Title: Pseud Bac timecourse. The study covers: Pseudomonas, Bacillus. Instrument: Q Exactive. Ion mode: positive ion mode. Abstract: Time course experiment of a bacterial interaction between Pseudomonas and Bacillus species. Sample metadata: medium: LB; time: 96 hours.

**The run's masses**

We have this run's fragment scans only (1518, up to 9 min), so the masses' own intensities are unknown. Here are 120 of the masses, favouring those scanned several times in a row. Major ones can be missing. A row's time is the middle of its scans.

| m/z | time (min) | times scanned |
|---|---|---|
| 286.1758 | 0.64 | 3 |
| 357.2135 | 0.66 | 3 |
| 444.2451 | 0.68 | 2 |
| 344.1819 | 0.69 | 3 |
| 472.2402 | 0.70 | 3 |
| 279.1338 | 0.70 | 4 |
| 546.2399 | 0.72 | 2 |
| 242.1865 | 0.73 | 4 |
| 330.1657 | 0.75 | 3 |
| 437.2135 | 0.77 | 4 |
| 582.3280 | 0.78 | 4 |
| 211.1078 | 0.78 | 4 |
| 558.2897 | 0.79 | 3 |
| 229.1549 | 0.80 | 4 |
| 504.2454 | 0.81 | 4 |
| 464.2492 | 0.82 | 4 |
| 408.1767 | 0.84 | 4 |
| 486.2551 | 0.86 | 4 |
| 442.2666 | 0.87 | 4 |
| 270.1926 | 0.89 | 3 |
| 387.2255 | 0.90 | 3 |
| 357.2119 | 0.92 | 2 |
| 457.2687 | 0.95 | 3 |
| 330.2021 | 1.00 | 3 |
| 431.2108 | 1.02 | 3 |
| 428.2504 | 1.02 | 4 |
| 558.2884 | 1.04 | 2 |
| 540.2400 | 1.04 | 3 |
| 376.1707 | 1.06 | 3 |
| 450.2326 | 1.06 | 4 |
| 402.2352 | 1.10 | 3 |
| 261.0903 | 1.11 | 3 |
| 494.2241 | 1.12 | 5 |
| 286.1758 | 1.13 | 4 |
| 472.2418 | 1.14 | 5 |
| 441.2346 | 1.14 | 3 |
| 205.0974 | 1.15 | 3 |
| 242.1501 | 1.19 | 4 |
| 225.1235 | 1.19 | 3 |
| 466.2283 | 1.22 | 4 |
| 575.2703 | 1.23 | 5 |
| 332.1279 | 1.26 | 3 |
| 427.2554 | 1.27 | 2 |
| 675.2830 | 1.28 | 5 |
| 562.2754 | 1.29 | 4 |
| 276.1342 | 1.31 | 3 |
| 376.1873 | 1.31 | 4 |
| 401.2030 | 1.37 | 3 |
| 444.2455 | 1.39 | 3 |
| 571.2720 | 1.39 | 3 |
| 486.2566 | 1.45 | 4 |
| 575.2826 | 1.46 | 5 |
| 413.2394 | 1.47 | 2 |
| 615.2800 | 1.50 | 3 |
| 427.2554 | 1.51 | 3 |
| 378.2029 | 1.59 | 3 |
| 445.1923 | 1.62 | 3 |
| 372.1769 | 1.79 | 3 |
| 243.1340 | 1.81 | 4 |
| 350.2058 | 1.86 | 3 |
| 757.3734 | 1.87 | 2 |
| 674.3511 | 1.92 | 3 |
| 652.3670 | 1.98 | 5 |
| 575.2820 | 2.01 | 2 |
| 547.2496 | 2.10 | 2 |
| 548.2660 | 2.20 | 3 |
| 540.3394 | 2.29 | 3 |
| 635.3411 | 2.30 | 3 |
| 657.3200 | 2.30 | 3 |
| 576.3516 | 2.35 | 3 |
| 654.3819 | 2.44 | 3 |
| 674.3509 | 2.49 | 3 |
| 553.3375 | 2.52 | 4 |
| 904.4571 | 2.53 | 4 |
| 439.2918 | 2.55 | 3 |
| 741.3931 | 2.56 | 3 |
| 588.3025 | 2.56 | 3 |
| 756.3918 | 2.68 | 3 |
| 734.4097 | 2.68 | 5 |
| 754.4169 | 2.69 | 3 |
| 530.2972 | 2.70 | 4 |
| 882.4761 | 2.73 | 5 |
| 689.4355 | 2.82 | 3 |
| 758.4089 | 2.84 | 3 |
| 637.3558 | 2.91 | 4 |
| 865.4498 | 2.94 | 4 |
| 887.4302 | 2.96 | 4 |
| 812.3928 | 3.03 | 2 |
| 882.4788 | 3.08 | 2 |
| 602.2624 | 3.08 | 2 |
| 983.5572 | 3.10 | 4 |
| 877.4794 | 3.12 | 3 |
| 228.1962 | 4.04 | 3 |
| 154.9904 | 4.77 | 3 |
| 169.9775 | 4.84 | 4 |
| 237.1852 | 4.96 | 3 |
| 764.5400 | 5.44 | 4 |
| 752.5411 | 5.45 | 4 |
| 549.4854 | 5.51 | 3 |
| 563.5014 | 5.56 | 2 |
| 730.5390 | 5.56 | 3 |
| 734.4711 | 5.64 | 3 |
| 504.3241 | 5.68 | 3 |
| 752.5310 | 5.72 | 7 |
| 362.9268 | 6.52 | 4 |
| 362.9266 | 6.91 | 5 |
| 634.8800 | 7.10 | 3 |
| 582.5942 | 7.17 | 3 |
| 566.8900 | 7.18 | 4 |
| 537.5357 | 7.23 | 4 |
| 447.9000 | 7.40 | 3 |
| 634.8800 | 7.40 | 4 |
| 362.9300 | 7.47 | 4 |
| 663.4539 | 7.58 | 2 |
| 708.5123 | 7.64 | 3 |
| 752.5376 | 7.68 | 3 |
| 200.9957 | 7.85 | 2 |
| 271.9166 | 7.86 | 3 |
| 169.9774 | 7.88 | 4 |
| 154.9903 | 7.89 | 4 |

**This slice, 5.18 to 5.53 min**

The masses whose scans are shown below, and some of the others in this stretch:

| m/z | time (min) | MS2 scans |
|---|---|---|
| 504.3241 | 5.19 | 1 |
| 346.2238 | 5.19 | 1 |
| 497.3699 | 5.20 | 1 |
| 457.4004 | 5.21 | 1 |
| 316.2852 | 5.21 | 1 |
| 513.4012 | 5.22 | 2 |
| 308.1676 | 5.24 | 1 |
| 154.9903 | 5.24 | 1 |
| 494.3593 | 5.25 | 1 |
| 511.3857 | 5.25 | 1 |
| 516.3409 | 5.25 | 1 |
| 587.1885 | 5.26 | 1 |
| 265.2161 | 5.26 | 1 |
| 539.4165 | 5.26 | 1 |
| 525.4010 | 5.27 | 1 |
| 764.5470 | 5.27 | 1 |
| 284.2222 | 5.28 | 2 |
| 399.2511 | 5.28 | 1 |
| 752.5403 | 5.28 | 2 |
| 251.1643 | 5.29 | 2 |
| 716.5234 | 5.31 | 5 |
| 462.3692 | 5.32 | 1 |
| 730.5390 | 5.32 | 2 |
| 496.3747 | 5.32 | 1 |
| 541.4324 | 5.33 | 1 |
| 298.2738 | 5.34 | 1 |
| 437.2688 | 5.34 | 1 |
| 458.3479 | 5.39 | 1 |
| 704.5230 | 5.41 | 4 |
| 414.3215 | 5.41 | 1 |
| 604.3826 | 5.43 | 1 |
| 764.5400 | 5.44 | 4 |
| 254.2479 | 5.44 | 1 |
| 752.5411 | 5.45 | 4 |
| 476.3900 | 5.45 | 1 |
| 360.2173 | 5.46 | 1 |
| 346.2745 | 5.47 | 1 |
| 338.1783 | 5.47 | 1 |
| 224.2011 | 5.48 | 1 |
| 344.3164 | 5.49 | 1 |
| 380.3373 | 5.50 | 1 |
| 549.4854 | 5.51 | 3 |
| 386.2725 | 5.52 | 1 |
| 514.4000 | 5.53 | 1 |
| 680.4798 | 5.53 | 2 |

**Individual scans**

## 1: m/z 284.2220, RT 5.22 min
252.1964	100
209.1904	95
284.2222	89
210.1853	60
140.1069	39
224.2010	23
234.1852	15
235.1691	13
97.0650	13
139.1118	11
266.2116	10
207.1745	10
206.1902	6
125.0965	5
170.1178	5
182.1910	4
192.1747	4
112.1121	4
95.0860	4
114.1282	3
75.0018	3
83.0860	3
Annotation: C16H30NO3+; most likely C16H29NO3 as [M+H]+. No structure assigned. Estimated probability 0.84.
Assigned peaks:
m/z 97.0650 C6H9O+
m/z 125.0965 C8H13O+
m/z 139.1118 C9H15O+
m/z 140.1069 C8H14NO+
m/z 170.1178 C9H16NO2+
m/z 182.1910 C12H24N+
m/z 206.1902 C14H24N+ loss of C2H6O3
m/z 207.1745 C14H23O+ loss of C2H7NO2
m/z 209.1904 C14H25O+ loss of C2H5NO2
m/z 210.1853 C13H24NO+ loss of C3H6O2
m/z 224.2010 C14H26NO+ loss of C2H4O2
m/z 234.1852 C15H24NO+
m/z 235.1691 C15H23O2+
m/z 252.1964 C15H26NO2+ loss of CH4O
m/z 266.2116 C16H28NO2+ loss of H2O
m/z 284.2222 C16H30NO3+ precursor

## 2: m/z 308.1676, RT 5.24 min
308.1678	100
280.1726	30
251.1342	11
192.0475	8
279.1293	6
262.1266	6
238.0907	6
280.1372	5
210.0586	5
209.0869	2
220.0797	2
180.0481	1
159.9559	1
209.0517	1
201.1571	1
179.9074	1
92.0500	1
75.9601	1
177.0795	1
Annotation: Precursor loses CO to 280.1726, C2H4 to 280.1372, C2H6O to 262.1266. Formula candidates: C17H26NO2S+, score 0.85. If right, neutral C17H25NO2S, [M+H]+. Under C17H26NO2S+: assigned ions: 280.1726 C16H26NOS+, 280.1372 C15H22NO2S+, 262.1266 C15H20NOS+, 238.0907 C12H16NO2S+, 220.0797 C12H14NOS+, 210.0586 C10H12NO2S+, 192.0475 C10H10NOS+.

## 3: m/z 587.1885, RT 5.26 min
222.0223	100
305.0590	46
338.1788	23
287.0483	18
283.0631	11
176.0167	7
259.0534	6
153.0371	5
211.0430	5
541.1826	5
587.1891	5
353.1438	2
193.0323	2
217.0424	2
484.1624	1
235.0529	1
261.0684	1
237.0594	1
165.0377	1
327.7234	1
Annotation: C29H35N2O7S2+; most likely C29H34N2O7S2 as [M+H]+. No structure assigned. Estimated probability 0.94.
Assigned peaks:
m/z 153.0371 C8H9OS+
m/z 176.0167 C9H6NOS+
m/z 211.0430 C10H11O3S+
m/z 222.0223 C10H8NO3S+
m/z 259.0534 C13H11N2O2S+
m/z 338.1788 C18H28NO3S+
m/z 541.1826 C28H33N2O5S2+ loss of CH2O2
m/z 587.1891 C29H35N2O7S2+ precursor

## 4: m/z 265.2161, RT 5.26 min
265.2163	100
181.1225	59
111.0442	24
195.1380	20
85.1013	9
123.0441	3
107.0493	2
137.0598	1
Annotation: The ion is C17H29O2+. Estimated probability 1.00.
Assigned peaks:
m/z 85.1013 C6H13+
m/z 111.0442 C6H7O2+
m/z 123.0441 C7H7O2+
m/z 181.1225 C11H17O2+ loss of C6H12
m/z 195.1380 C12H19O2+ loss of C5H10
m/z 265.2163 C17H29O2+ precursor

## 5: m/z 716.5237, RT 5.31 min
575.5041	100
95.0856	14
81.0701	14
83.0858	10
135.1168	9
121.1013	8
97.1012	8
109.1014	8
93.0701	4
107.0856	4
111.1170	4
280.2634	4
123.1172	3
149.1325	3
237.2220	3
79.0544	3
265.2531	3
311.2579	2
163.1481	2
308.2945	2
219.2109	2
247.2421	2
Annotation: phosphatidylethanolamine; PE 34:2; C39H74NO8P; [M+H]+.
Assigned peaks:
m/z 81.0701 C6H9+
m/z 83.0858 C6H11+
m/z 93.0701 C7H9+
m/z 95.0856 C7H11+
m/z 97.1012 C7H13+
m/z 109.1014 C8H13+
m/z 121.1013 C9H13+
m/z 135.1168 C10H15+
m/z 575.5041 C37H67O4+

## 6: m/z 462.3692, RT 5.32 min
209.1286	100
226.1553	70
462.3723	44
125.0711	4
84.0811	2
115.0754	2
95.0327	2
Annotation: Best ion formula, uncertain: C27H48N3O3+. Estimated probability 0.84.
Assigned peaks:
m/z 125.0711 C6H9N2O+
m/z 209.1286 C11H17N2O2+
m/z 226.1553 C11H20N3O2+
m/z 462.3723 C27H48N3O3+ precursor

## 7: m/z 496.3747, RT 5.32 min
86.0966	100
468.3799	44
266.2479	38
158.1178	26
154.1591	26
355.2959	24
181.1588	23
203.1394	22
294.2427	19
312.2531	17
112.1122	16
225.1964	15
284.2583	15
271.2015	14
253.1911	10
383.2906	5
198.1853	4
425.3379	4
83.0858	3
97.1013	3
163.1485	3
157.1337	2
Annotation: C27H50N3O5+; most likely C27H49N3O5 as [M+H]+. No structure assigned. Estimated probability 1.00.
Assigned peaks:
m/z 86.0966 C5H12N+
m/z 112.1122 C7H14N+
m/z 154.1591 C10H20N+
m/z 158.1178 C8H16NO2+
m/z 181.1588 C12H21O+
m/z 198.1853 C12H24NO+
m/z 203.1394 C9H19N2O3+
m/z 225.1964 C13H25N2O+
m/z 253.1911 C14H25N2O2+
m/z 266.2479 C17H32NO+
m/z 271.2015 C14H27N2O3+
m/z 284.2583 C17H34NO2+
m/z 294.2427 C18H32NO2+
m/z 312.2531 C18H34NO3+
m/z 355.2959 C20H39N2O3+
m/z 383.2906 C21H39N2O4+
m/z 468.3799 C26H50N3O4+ loss of CO
Structure candidates for C27H49N3O5 [M+H]+, most likely first:
CCCCCCCCCC1CC(=O)NC(CC(C)C)C(=O)NC(CC(C)C)C(=O)NC(C)C(=O)O1 (in silico): 14%
CCCCCCCCCC1CC(=O)NC(CC(C)C)C(=O)NC(C)C(=O)NC(CC(C)C)C(=O)O1 (in silico): 3%
none of these: 83%

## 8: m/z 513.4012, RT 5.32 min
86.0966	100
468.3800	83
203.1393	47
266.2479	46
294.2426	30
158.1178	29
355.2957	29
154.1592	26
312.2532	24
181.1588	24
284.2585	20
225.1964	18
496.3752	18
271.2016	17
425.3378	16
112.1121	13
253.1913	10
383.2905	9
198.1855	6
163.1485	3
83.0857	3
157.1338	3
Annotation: C27H53N4O5+; most likely C27H49N3O5 as [M+NH4]+. No structure assigned. Estimated probability 0.99.
Assigned peaks:
m/z 86.0966 C5H12N+
m/z 112.1121 C7H14N+
m/z 154.1592 C10H20N+
m/z 158.1178 C8H16NO2+
m/z 181.1588 C12H21O+
m/z 198.1855 C12H24NO+
m/z 203.1393 C9H19N2O3+
m/z 225.1964 C13H25N2O+
m/z 253.1913 C14H25N2O2+
m/z 266.2479 C17H32NO+
m/z 271.2016 C14H27N2O3+
m/z 284.2585 C17H34NO2+
m/z 294.2426 C18H32NO2+
m/z 312.2532 C18H34NO3+
m/z 355.2957 C20H39N2O3+
m/z 383.2905 C21H39N2O4+
m/z 425.3378 C24H45N2O4+ loss of C3H8N2O
m/z 468.3800 C26H50N3O4+ loss of CH3NO
m/z 496.3752 C27H50N3O5+ loss of NH3

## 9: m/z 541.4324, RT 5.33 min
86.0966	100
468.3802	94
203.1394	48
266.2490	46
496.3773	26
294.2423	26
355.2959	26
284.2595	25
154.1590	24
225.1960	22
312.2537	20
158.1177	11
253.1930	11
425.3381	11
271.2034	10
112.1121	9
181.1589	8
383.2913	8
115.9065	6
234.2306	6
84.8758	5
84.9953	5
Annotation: C29H57N4O5+; most likely C29H53N3O5 as [M+NH4]+. No structure assigned. Estimated probability 0.91.
Assigned peaks:
m/z 86.0966 C5H12N+
m/z 112.1121 C7H14N+
m/z 154.1590 C10H20N+
m/z 158.1177 C8H16NO2+
m/z 181.1589 C12H21O+
m/z 203.1394 C9H19N2O3+
m/z 225.1960 C13H25N2O+
m/z 266.2490 C17H32NO+
m/z 284.2595 C17H34NO2+
m/z 294.2423 C18H32NO2+
m/z 312.2537 C18H34NO3+
m/z 355.2959 C20H39N2O3+
m/z 383.2913 C21H39N2O4+
m/z 425.3381 C24H45N2O4+
m/z 468.3802 C26H50N3O4+ loss of C3H7NO

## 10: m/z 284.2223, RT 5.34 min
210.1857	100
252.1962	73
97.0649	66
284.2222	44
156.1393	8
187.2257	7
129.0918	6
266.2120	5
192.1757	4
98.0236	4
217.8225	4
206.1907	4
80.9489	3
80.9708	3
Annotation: C16H30NO3+; most likely C16H29NO3 as [M+H]+. No structure assigned. Estimated probability 0.70.
Assigned peaks:
m/z 97.0649 C6H9O+
m/z 98.0236 C4H4NO2+
m/z 129.0918 C7H13O2+
m/z 156.1393 C9H18NO+
m/z 192.1757 C13H22N+ loss of C3H8O3
m/z 206.1907 C14H24N+ loss of C2H6O3
m/z 210.1857 C13H24NO+ loss of C3H6O2
m/z 252.1962 C15H26NO2+ loss of CH4O
m/z 266.2120 C16H28NO2+ loss of H2O
m/z 284.2222 C16H30NO3+ precursor

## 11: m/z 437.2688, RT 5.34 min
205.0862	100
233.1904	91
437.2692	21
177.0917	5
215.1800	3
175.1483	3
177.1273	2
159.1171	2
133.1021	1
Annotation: The ion is C28H37O4+. Estimated probability 0.91.
Assigned peaks:
m/z 177.0917 C11H13O2+
m/z 205.0862 C12H13O3+
m/z 233.1904 C16H25O+
m/z 437.2692 C28H37O4+ precursor

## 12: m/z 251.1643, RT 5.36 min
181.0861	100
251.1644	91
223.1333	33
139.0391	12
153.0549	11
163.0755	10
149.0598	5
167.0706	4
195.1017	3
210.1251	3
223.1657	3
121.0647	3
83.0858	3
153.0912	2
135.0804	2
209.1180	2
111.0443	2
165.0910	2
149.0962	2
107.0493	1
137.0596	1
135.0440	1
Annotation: The ion is C15H23O3+. Estimated probability 0.99.
Assigned peaks:
m/z 139.0391 C7H7O3+
m/z 149.0598 C9H9O2+
m/z 153.0549 C8H9O3+ loss of C7H14
m/z 163.0755 C10H11O2+ loss of C5H12O
m/z 181.0861 C10H13O3+ loss of C5H10
m/z 223.1333 C13H19O3+ loss of C2H4
m/z 251.1644 C15H23O3+ precursor

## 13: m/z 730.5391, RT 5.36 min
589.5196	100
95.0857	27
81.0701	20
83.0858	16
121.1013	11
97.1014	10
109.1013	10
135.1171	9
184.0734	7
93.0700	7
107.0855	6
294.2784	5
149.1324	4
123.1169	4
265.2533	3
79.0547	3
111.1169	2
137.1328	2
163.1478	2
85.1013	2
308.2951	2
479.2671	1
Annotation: The ion is C40H77NO8P+. Estimated probability 1.00. Class: Glycerophospholipids.
Assigned peaks:
m/z 81.0701 C6H9+
m/z 83.0858 C6H11+
m/z 93.0700 C7H9+
m/z 95.0857 C7H11+
m/z 97.1014 C7H13+
m/z 107.0855 C8H11+
m/z 109.1013 C8H13+
m/z 121.1013 C9H13+
m/z 123.1169 C9H15+
m/z 135.1171 C10H15+
m/z 149.1324 C11H17+
m/z 184.0734 C5H15NO4P+
m/z 294.2784 C19H36NO+
m/z 589.5196 C38H69O4+

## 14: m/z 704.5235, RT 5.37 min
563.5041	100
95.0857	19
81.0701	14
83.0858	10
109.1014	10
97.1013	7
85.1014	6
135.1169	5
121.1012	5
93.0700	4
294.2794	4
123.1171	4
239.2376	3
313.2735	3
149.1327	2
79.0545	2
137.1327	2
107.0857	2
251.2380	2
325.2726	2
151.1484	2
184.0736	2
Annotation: Fragments are those of a phosphatidylethanolamine. Mass fits PE 33:1, C38H74NO8P, as [M+H]+. Only the total of carbons and double bonds is known.
Assigned peaks:
m/z 81.0701 C6H9+
m/z 83.0858 C6H11+
m/z 85.1014 C6H13+
m/z 93.0700 C7H9+
m/z 95.0857 C7H11+
m/z 97.1013 C7H13+
m/z 109.1014 C8H13+
m/z 121.1012 C9H13+
m/z 135.1169 C10H15+
m/z 563.5041 C36H67O4+

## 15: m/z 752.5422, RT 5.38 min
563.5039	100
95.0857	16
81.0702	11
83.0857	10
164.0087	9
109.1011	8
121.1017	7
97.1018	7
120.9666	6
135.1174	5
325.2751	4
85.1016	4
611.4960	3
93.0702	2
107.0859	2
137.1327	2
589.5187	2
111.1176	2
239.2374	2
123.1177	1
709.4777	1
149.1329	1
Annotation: Level 3: PG 33:1 | C39H75O10P | [M+NH4]+. Only the total of carbons and double bonds is known.
Assigned peaks:
m/z 81.0702 C6H9+
m/z 83.0857 C6H11+
m/z 95.0857 C7H11+
m/z 97.1018 C7H13+
m/z 109.1011 C8H13+
m/z 121.1017 C9H13+
m/z 135.1174 C10H15+
m/z 325.2751 C20H37O3+
m/z 563.5039 C36H67O4+

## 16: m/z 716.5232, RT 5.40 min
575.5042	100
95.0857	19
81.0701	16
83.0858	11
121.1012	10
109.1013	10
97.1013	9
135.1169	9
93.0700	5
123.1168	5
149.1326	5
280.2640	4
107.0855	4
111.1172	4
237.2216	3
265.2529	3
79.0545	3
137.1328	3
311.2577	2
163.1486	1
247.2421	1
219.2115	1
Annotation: Fragments are those of a phosphatidylethanolamine. Mass fits PE 34:2, C39H74NO8P, as [M+H]+.
Assigned peaks:
m/z 81.0701 C6H9+
m/z 83.0858 C6H11+
m/z 93.0700 C7H9+
m/z 95.0857 C7H11+
m/z 97.1013 C7H13+
m/z 107.0855 C8H11+
m/z 109.1013 C8H13+
m/z 121.1012 C9H13+
m/z 123.1168 C9H15+
m/z 135.1169 C10H15+
m/z 149.1326 C11H17+
m/z 280.2640 C18H34NO+
m/z 575.5042 C37H67O4+

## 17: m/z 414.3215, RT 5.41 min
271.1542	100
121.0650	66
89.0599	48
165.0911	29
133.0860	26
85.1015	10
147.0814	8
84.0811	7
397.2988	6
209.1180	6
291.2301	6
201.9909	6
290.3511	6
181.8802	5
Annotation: The ion is C23H44NO5+. Estimated probability 1.00.
Assigned peaks:
m/z 85.1015 C6H13+
m/z 121.0650 C8H9O+
m/z 147.0814 C10H11O+
m/z 165.0911 C10H13O2+
m/z 209.1180 C12H17O3+
m/z 271.1542 C14H23O5+

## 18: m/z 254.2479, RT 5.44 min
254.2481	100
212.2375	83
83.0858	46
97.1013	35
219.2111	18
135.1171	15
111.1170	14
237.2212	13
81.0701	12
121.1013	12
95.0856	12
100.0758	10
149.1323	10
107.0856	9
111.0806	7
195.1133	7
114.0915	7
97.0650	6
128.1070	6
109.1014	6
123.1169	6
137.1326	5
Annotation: The ion is C16H32NO+. Estimated probability 0.99.
Assigned peaks:
m/z 81.0701 C6H9+
m/z 83.0858 C6H11+
m/z 95.0856 C7H11+
m/z 97.0650 C6H9O+
m/z 97.1013 C7H13+
m/z 100.0758 C5H10NO+
m/z 107.0856 C8H11+
m/z 109.1014 C8H13+
m/z 111.0806 C7H11O+
m/z 111.1170 C8H15+
m/z 114.0915 C6H12NO+
m/z 121.1013 C9H13+
m/z 123.1169 C9H15+
m/z 128.1070 C7H14NO+
m/z 135.1171 C10H15+
m/z 137.1326 C10H17+
m/z 212.2375 C14H30N+ loss of C2H2O
m/z 219.2111 C16H27+ loss of H2O + NH3
m/z 237.2212 C16H29O+ loss of NH3
m/z 254.2481 C16H32NO+ precursor

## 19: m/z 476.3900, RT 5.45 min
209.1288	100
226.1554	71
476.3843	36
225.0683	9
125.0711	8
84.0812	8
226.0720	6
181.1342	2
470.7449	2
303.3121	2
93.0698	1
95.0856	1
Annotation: Small ions: 125.0711 C6H9N2O+, 84.0812 C5H10N+.

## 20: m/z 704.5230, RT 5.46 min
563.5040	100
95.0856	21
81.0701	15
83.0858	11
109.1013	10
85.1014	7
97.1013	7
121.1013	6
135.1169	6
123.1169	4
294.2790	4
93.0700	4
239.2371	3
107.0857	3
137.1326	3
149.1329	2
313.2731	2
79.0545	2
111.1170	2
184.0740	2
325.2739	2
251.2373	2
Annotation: Level 3: PE 33:1 | C38H74NO8P | [M+H]+.
Assigned peaks:
m/z 81.0701 C6H9+
m/z 83.0858 C6H11+
m/z 85.1014 C6H13+
m/z 95.0856 C7H11+
m/z 97.1013 C7H13+
m/z 109.1013 C8H13+
m/z 121.1013 C9H13+
m/z 123.1169 C9H15+
m/z 135.1169 C10H15+
m/z 563.5040 C36H67O4+

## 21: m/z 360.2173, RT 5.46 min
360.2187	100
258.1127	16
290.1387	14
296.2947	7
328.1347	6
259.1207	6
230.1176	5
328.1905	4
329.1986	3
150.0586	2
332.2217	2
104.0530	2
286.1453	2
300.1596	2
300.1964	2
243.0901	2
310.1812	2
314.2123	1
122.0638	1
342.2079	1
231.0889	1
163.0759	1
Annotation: The ion is C21H30NO4+. Estimated probability 0.98.
Assigned peaks:
m/z 163.0759 C10H11O2+
m/z 230.1176 C14H16NO2+
m/z 243.0901 C14H13NO3+•
m/z 258.1127 C15H16NO3+
m/z 259.1207 C15H17NO3+•
m/z 290.1387 C16H20NO4+ loss of C5H10
m/z 300.1596 C18H22NO3+ loss of C3H8O
m/z 300.1964 C19H26NO2+ loss of C2H4O2
m/z 310.1812 C20H24NO2+
m/z 314.2123 C20H28NO2+ loss of CH2O2
m/z 328.1905 C20H26NO3+ loss of CH4O
m/z 329.1986 C20H27NO3+•
m/z 332.2217 C20H30NO3+ loss of CO
m/z 342.2079 C21H28NO3+ loss of H2O
m/z 360.2187 C21H30NO4+ precursor

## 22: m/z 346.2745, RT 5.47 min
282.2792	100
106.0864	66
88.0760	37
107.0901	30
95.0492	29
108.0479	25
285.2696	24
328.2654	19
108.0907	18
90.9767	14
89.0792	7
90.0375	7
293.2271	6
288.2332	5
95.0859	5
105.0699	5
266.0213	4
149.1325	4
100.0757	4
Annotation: The ion is C22H36NO2+.

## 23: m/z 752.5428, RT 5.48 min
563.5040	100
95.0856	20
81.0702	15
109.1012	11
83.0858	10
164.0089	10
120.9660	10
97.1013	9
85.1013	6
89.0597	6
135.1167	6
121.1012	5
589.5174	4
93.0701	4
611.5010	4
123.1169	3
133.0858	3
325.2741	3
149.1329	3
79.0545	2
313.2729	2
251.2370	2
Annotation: PG 33:1, C39H75O10P, [M+NH4]+; phosphatidylglycerol (or its isomer BMP) by its class-specific fragments.
Assigned peaks:
m/z 81.0702 C6H9+
m/z 83.0858 C6H11+
m/z 85.1013 C6H13+
m/z 95.0856 C7H11+
m/z 97.1013 C7H13+
m/z 109.1012 C8H13+
m/z 121.1012 C9H13+
m/z 135.1167 C10H15+
m/z 563.5040 C36H67O4+
m/z 589.5174 C38H69O4+

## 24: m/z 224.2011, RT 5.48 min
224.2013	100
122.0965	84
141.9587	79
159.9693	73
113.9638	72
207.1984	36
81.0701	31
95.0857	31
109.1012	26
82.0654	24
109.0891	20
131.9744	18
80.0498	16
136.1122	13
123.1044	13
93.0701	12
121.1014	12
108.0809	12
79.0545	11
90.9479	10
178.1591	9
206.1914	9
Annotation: C14H26NO+; most likely C14H25NO as [M+H]+. No structure assigned. Estimated probability 0.95.
Assigned peaks:
m/z 79.0545 C6H7+
m/z 80.0498 C5H6N+
m/z 81.0701 C6H9+
m/z 82.0654 C5H8N+
m/z 93.0701 C7H9+
m/z 95.0857 C7H11+
m/z 108.0809 C7H10N+
m/z 109.1012 C8H13+
m/z 121.1014 C9H13+
m/z 122.0965 C8H12N+
m/z 136.1122 C9H14N+ loss of C5H12O
m/z 178.1591 C12H20N+ loss of C2H6O
m/z 206.1914 C14H24N+ loss of H2O
m/z 224.2013 C14H26NO+ precursor

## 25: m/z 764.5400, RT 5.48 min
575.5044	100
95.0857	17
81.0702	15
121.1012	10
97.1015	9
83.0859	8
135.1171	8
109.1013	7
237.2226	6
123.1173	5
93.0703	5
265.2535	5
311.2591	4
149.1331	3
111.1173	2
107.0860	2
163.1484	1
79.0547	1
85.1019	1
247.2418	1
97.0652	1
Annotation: C40H79NO10P+; most likely C40H75O10P as [M+NH4]+. No structure assigned. Estimated probability 0.98. Class: Glycerophospholipids.
Assigned peaks:
m/z 81.0702 C6H9+
m/z 83.0859 C6H11+
m/z 93.0703 C7H9+
m/z 95.0857 C7H11+
m/z 97.1015 C7H13+
m/z 109.1013 C8H13+
m/z 121.1012 C9H13+
m/z 123.1173 C9H15+
m/z 135.1171 C10H15+
m/z 265.2535 C18H33O+
m/z 311.2591 C19H35O3+
m/z 575.5044 C37H67O4+

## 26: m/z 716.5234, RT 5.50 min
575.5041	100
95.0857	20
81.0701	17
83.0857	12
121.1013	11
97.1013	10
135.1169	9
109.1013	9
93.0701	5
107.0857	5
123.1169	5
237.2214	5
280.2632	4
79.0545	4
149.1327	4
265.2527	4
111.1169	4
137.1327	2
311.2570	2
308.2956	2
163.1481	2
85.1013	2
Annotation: Fragments are those of a phosphatidylethanolamine. Mass fits PE 34:2, C39H74NO8P, as [M+H]+.
Assigned peaks:
m/z 79.0545 C6H7+
m/z 81.0701 C6H9+
m/z 83.0857 C6H11+
m/z 93.0701 C7H9+
m/z 95.0857 C7H11+
m/z 97.1013 C7H13+
m/z 107.0857 C8H11+
m/z 109.1013 C8H13+
m/z 121.1013 C9H13+
m/z 123.1169 C9H15+
m/z 135.1169 C10H15+
m/z 149.1327 C11H17+
m/z 237.2214 C16H29O+
m/z 265.2527 C18H33O+
m/z 280.2632 C18H34NO+
m/z 575.5041 C37H67O4+

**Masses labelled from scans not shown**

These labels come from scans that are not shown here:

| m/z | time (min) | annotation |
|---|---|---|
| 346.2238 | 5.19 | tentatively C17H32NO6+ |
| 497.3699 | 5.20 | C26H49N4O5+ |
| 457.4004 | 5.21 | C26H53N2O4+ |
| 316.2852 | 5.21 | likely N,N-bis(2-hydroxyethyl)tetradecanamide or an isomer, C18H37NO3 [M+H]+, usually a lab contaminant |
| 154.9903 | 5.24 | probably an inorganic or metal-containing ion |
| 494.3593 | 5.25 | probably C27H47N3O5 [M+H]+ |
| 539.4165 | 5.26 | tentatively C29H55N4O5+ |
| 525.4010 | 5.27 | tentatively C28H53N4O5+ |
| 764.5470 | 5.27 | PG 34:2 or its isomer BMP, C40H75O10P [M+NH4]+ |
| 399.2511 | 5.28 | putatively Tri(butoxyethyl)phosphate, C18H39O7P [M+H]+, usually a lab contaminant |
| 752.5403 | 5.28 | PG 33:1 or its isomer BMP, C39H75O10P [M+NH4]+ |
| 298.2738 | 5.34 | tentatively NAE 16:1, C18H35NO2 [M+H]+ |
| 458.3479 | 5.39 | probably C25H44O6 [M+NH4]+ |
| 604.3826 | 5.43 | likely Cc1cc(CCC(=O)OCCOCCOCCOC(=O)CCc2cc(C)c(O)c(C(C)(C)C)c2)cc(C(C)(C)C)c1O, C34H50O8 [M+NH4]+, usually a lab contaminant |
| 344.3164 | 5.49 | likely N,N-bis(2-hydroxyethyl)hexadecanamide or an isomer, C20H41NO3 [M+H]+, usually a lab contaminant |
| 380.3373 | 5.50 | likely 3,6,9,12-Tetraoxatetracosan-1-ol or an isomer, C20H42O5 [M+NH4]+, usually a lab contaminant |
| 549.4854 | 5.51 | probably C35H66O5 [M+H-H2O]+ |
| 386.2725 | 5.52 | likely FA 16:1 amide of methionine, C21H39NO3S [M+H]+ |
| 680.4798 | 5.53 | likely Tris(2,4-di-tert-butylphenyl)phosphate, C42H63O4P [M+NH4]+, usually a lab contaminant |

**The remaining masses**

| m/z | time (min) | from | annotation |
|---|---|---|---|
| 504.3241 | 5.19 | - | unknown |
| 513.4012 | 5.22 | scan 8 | probably C27H49N3O5 [M+NH4]+ |
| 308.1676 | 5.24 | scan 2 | unknown |
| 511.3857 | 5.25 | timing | probably [M+NH4]+ of the molecule that gives 494.3593 (C27H47N3O5) |
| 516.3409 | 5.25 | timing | probably [M+Na]+ of the molecule that gives 494.3593 (C27H47N3O5) |
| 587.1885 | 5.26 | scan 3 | probably C29H34N2O7S2 [M+H]+ |
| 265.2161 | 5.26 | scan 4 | C17H29O2+ |
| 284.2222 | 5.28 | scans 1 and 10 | probably C16H29NO3 [M+H]+ |
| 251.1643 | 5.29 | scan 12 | C15H23O3+ |
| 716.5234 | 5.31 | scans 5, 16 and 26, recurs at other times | PE 34:2, C39H74NO8P [M+H]+ (perhaps background, or a peak's tail) |
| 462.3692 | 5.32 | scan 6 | tentatively C27H48N3O3+ |
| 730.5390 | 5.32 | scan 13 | C40H77NO8P+ |
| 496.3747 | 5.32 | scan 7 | probably C27H49N3O5 [M+H]+ |
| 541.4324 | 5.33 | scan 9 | probably C29H53N3O5 [M+NH4]+ |
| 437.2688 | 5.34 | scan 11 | C28H37O4+ |
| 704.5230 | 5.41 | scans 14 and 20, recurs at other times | PE 33:1, C38H74NO8P [M+H]+ (perhaps background, or a peak's tail) |
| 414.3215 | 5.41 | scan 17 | C23H44NO5+ |
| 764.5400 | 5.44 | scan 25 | probably C40H75O10P [M+NH4]+ |
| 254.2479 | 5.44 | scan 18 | C16H32NO+ |
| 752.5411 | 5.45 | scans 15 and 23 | PG 33:1 or its isomer BMP, C39H75O10P [M+NH4]+ |
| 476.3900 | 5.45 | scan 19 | unknown |
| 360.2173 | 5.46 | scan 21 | C21H30NO4+ |
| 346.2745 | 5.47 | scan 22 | probably C22H36NO2+ |
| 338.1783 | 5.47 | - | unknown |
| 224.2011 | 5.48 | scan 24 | probably C14H25NO [M+H]+ |
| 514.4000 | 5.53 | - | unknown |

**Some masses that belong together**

- At 5.25 min, 3 masses probably come from one molecule, C27H47N3O5: 494.3593 [M+H]+, 516.3409 [M+Na]+ and 511.3857 [M+NH4]+.